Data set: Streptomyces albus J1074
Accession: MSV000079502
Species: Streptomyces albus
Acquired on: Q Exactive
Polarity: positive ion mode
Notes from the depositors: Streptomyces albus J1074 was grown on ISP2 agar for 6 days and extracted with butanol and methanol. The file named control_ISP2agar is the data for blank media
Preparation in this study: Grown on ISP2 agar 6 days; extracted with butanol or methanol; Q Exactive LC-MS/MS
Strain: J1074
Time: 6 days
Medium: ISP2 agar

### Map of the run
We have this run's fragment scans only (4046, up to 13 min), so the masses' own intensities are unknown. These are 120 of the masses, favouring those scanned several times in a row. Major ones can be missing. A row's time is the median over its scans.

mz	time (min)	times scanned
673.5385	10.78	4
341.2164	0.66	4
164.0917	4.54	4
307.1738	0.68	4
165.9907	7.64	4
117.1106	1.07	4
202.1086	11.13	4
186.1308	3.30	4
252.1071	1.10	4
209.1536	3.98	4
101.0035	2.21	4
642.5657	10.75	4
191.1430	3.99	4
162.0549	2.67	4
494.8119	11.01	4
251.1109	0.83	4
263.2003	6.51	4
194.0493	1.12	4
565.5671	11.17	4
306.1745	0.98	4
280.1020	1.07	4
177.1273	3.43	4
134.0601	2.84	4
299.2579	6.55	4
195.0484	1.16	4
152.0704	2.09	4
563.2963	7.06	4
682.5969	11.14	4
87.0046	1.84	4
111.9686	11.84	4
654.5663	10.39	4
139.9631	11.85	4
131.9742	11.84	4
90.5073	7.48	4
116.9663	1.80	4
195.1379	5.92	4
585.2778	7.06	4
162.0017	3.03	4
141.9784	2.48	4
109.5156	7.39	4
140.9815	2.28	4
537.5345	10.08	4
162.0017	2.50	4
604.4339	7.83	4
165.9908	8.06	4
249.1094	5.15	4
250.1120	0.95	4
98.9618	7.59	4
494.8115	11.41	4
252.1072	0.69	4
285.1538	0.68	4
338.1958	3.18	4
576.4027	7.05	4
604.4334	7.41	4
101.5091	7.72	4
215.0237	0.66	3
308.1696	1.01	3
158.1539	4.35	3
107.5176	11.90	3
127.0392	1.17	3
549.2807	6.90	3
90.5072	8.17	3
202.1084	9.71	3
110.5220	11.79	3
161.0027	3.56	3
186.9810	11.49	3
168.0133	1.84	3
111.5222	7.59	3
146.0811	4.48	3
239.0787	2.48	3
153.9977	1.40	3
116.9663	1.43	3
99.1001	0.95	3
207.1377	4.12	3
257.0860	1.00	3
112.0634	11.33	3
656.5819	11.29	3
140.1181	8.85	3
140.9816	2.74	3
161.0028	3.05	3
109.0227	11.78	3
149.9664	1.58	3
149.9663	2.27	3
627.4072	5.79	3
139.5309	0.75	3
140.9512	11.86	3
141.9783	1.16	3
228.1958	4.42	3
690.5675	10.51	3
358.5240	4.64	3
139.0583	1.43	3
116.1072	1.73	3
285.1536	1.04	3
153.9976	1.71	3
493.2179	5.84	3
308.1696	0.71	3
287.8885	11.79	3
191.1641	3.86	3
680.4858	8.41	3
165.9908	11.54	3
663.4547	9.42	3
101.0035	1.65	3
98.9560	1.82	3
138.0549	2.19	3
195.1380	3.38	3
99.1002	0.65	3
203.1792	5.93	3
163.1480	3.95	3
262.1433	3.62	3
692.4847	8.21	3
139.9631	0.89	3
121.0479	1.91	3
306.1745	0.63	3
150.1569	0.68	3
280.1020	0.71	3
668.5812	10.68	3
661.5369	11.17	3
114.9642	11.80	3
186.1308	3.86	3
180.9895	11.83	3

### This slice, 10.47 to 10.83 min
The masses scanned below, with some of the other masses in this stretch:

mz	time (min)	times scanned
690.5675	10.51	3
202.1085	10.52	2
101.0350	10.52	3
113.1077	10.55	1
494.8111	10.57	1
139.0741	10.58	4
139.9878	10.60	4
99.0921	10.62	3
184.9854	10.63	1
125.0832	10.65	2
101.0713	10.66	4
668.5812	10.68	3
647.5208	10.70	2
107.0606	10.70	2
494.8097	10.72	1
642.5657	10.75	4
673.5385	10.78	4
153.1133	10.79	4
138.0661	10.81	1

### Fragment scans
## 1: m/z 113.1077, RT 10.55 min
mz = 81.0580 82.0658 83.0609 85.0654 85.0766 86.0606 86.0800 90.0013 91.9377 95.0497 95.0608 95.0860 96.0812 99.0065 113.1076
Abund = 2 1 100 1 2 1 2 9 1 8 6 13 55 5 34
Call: Likely formula C6H12N2 ([M+H]+, ion C6H13N2+). Confidence 0.83.
Peaks: m/z 113.1076 C6H13N2+ (precursor); m/z 96.0812 C6H10N+ loss of NH3; m/z 83.0609 C4H7N2+ loss of C2H6

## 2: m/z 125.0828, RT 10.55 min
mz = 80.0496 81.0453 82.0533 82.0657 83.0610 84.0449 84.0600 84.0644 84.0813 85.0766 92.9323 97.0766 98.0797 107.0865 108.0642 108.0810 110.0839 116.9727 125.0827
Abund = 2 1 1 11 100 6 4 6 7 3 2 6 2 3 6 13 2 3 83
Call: Fragments with one fitting formula: 108.0810 C7H10N+, 97.0766 C5H9N2+, 84.0813 C5H10N+, 84.0449 C4H6NO+, 83.0610 C4H7N2+, 82.0657 C5H8N+. No formula scored well. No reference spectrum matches.

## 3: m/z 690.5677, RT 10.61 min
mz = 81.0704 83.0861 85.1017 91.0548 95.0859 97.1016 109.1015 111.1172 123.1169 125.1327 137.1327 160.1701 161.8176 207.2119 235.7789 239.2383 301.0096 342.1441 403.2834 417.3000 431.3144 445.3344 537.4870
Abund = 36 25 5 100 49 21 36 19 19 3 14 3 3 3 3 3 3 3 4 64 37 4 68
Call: Likely formula C42H72O6 ([M+NH4]+, ion C42H76NO6+). Confidence 0.99. Class: Glycerolipids.
Peaks: m/z 537.4870 C34H65O4+; m/z 417.3000 C26H41O4+; m/z 137.1327 C10H17+; m/z 123.1169 C9H15+; m/z 111.1172 C8H15+; m/z 109.1015 C8H13+; m/z 97.1016 C7H13+; m/z 95.0859 C7H11+; m/z 91.0548 C7H7+; m/z 85.1017 C6H13+; m/z 83.0861 C6H11+; m/z 81.0704 C6H9+
Structure candidates for C42H72O6 [M+NH4]+, most likely first: CCCCCCCCCCCCCCCC(=O)OCC(COC(=O)Cc1ccccc1)OC(=O)CCCCCCCCCCCCCC (in silico) 10%; CCCCCCCCCCCCCCCC(=O)OC(COC(=O)CCCCCCCCCCCCCC)COC(=O)Cc1ccccc1 (in silico) 5%; something else 85%

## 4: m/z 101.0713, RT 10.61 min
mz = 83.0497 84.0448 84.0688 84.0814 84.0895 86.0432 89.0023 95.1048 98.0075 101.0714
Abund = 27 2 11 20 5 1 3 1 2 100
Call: Fragments with one fitting formula: 84.0448 C4H6NO+. No formula scored well. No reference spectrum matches.

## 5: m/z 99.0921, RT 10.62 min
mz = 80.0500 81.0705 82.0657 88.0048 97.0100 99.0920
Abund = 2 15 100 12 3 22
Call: Best ion formula, uncertain: C5H11N2+. Confidence 0.67.
Peaks: m/z 99.0920 C5H11N2+ (precursor); m/z 82.0657 C5H8N+ loss of NH3

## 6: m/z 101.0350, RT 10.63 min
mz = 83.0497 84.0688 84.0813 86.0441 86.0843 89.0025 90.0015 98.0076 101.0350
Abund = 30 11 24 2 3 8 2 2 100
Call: No formula scored well. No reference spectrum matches.

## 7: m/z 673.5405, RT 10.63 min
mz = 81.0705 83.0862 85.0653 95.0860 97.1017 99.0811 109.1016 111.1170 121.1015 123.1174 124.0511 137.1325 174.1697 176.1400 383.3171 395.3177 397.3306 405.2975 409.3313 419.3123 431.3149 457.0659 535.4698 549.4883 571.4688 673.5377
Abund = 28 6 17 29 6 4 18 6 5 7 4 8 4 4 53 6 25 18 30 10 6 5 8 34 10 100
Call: Composition C42H73O6+; not identified further. Another ion of the same compound would help confirm this. Confidence 0.95.
Peaks: m/z 673.5377 C42H73O6+ (precursor); m/z 549.4883 C35H65O4+; m/z 431.3149 C27H43O4+; m/z 409.3313 C25H45O4+; m/z 397.3306 C24H45O4+; m/z 395.3177 C24H43O4+; m/z 383.3171 C23H43O4+; m/z 137.1325 C10H17+; m/z 123.1174 C9H15+; m/z 121.1015 C9H13+; m/z 111.1170 C8H15+; m/z 109.1016 C8H13+; m/z 99.0811 C6H11O+; m/z 97.1017 C7H13+; m/z 95.0860 C7H11+; m/z 85.0653 C5H9O+; m/z 83.0862 C6H11+; m/z 81.0705 C6H9+

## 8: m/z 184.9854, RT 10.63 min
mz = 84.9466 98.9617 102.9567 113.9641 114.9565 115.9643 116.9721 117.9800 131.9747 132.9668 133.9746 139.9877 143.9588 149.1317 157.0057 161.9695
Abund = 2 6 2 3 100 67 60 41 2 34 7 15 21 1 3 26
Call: Likely inorganic or metal-containing ion. Confidence 0.80.

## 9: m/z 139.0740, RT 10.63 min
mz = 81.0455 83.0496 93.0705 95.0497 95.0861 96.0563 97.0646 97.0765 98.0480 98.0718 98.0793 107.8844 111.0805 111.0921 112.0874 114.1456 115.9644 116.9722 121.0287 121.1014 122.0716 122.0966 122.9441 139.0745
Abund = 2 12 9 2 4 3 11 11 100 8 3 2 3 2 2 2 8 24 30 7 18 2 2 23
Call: Mass differences fit C2H2O to 97.0646. Fragments with one fitting formula: 122.0716 C6H8N3+, 98.0718 C4H8N3+, 97.0765 C5H9N2+, 97.0646 C6H9O+, 83.0496 C5H7O+. No formula scored well. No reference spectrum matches.

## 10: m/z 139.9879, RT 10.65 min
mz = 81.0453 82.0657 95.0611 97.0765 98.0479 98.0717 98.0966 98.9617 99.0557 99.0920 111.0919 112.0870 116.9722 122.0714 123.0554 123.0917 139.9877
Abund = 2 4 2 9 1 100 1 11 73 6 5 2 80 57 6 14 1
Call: No formula scored well. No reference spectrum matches.

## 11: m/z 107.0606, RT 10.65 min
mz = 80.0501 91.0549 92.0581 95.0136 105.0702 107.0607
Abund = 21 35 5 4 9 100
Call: Best ion formula, uncertain: C6H7N2+. Possibly formed in the source.

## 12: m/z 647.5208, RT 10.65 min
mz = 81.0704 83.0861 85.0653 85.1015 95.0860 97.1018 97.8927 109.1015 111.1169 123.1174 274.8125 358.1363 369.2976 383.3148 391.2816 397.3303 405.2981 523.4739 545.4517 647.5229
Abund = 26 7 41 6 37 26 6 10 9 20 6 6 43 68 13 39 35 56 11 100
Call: Best ion formula, uncertain: C38H72NaO6+.
Peaks: m/z 647.5229 C38H72NaO6+ (precursor); m/z 523.4739 C33H63O4+; m/z 405.2981 C23H42NaO4+; m/z 397.3303 C22H46NaO4+; m/z 391.2816 C22H40NaO4+; m/z 383.3148 C21H44NaO4+; m/z 369.2976 C20H42NaO4+; m/z 123.1174 C9H15+; m/z 111.1169 C8H15+; m/z 109.1015 C8H13+; m/z 97.1018 C7H13+; m/z 95.0860 C7H11+; m/z 85.1015 C6H13+; m/z 85.0653 C5H9O+; m/z 83.0861 C6H11+; m/z 81.0704 C6H9+

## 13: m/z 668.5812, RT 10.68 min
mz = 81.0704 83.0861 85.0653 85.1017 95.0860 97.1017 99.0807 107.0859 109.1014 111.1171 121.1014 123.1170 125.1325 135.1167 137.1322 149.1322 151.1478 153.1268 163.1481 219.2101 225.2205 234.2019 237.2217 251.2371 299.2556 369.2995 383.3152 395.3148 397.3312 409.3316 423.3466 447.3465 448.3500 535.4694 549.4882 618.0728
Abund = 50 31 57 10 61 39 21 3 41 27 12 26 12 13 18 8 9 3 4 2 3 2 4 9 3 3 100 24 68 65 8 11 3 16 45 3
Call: Best ion formula, uncertain: C40H78NO6+.
Peaks: m/z 549.4882 C35H65O4+; m/z 423.3466 C26H47O4+; m/z 409.3316 C25H45O4+; m/z 397.3312 C24H45O4+; m/z 383.3152 C23H43O4+; m/z 251.2371 C17H31O+; m/z 237.2217 C16H29O+; m/z 151.1478 C11H19+; m/z 149.1322 C11H17+; m/z 137.1322 C10H17+; m/z 135.1167 C10H15+; m/z 125.1325 C9H17+; m/z 123.1170 C9H15+; m/z 121.1014 C9H13+; m/z 111.1171 C8H15+; m/z 109.1014 C8H13+; m/z 99.0807 C6H11O+; m/z 97.1017 C7H13+; m/z 95.0860 C7H11+; m/z 85.1017 C6H13+; m/z 85.0653 C5H9O+; m/z 83.0861 C6H11+; m/z 81.0704 C6H9+

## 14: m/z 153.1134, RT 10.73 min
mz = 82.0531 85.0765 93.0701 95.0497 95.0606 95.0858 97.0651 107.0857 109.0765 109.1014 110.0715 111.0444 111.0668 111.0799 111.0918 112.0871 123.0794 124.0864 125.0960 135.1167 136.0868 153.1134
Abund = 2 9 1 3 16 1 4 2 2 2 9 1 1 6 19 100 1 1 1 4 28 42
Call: Composition C7H13N4+; not identified further. Confidence 1.00.
Peaks: m/z 153.1134 C7H13N4+ (precursor); m/z 136.0868 C7H10N3+ loss of NH3; m/z 112.0871 C5H10N3+ loss of C2H3N; m/z 111.0918 C6H11N2+ loss of CH2N2; m/z 110.0715 C5H8N3+ loss of C2H5N; m/z 95.0606 C5H7N2+ loss of C2H6N2; m/z 85.0765 C4H9N2+ loss of C3H4N2

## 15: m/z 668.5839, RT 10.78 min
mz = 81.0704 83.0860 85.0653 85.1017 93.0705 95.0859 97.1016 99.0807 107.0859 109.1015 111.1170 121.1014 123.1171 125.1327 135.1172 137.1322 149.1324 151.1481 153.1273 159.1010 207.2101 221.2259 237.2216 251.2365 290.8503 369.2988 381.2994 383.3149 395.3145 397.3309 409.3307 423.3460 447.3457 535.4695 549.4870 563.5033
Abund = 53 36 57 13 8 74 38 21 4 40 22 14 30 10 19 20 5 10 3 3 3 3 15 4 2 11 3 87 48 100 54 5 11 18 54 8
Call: triacylglycerol; TG 37:1; C40H74O6; [M+NH4]+.
Peaks: m/z 563.5033 C36H67O4+; m/z 549.4870 C35H65O4+; m/z 409.3307 C25H45O4+; m/z 397.3309 C24H45O4+; m/z 383.3149 C23H43O4+; m/z 251.2365 C17H31O+; m/z 237.2216 C16H29O+; m/z 151.1481 C11H19+; m/z 149.1324 C11H17+; m/z 137.1322 C10H17+; m/z 135.1172 C10H15+; m/z 125.1327 C9H17+; m/z 123.1171 C9H15+; m/z 121.1014 C9H13+; m/z 111.1170 C8H15+; m/z 109.1015 C8H13+; m/z 99.0807 C6H11O+; m/z 97.1016 C7H13+; m/z 95.0859 C7H11+; m/z 93.0705 C7H9+; m/z 85.1017 C6H13+; m/z 85.0653 C5H9O+; m/z 83.0860 C6H11+; m/z 81.0704 C6H9+

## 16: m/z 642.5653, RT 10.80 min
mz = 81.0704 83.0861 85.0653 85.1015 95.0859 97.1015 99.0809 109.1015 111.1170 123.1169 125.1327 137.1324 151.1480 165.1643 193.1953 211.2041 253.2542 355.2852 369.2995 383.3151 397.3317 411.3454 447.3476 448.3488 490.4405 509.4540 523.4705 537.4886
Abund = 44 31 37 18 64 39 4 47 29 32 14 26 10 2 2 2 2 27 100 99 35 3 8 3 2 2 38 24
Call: triacylglycerol; TG 35:0; C38H72O6; [M+NH4]+. Sum composition; the individual chains are not resolved.
Peaks: m/z 537.4886 C34H65O4+; m/z 397.3317 C24H45O4+; m/z 383.3151 C23H43O4+; m/z 369.2995 C22H41O4+; m/z 355.2852 C21H39O4+; m/z 151.1480 C11H19+; m/z 137.1324 C10H17+; m/z 125.1327 C9H17+; m/z 123.1169 C9H15+; m/z 111.1170 C8H15+; m/z 109.1015 C8H13+; m/z 97.1015 C7H13+; m/z 95.0859 C7H11+; m/z 85.1015 C6H13+; m/z 85.0653 C5H9O+; m/z 83.0861 C6H11+; m/z 81.0704 C6H9+

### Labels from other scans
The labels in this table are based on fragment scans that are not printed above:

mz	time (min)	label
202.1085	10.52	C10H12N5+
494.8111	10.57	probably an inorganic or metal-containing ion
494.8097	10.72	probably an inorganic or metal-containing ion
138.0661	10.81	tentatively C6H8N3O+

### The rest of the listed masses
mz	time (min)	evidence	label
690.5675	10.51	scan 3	probably C42H72O6 [M+NH4]+
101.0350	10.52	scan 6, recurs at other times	unlabelled (perhaps background, or a peak's tail)
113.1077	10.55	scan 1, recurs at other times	probably C6H12N2 [M+H]+ (perhaps background, or a peak's tail)
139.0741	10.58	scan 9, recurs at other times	unlabelled (perhaps background, or a peak's tail)
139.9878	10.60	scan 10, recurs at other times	unlabelled (perhaps background, or a peak's tail)
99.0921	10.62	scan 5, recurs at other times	tentatively C5H11N2+ (perhaps background, or a peak's tail)
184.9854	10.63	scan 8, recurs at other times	probably an inorganic or metal-containing ion (perhaps background, or a peak's tail)
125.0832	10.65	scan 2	unlabelled
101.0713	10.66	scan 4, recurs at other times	unlabelled (perhaps background, or a peak's tail)
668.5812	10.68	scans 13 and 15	TG 37:1, C40H74O6 [M+NH4]+
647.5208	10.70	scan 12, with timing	probably [M+Na]+ of the molecule that gives 642.5657 (TG 35:0)
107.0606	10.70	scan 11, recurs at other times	tentatively C6H7N2+ (perhaps background, or a peak's tail)
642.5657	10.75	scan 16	TG 35:0, C38H72O6 [M+NH4]+
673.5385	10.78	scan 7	probably C42H73O6+
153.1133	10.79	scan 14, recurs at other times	C7H13N4+ (perhaps background, or a peak's tail)

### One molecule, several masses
- At 10.75 min, 2 masses probably come from one molecule, TG 35:0 (C38H72O6): 642.5657 [M+NH4]+ and 647.5208 [M+Na]+.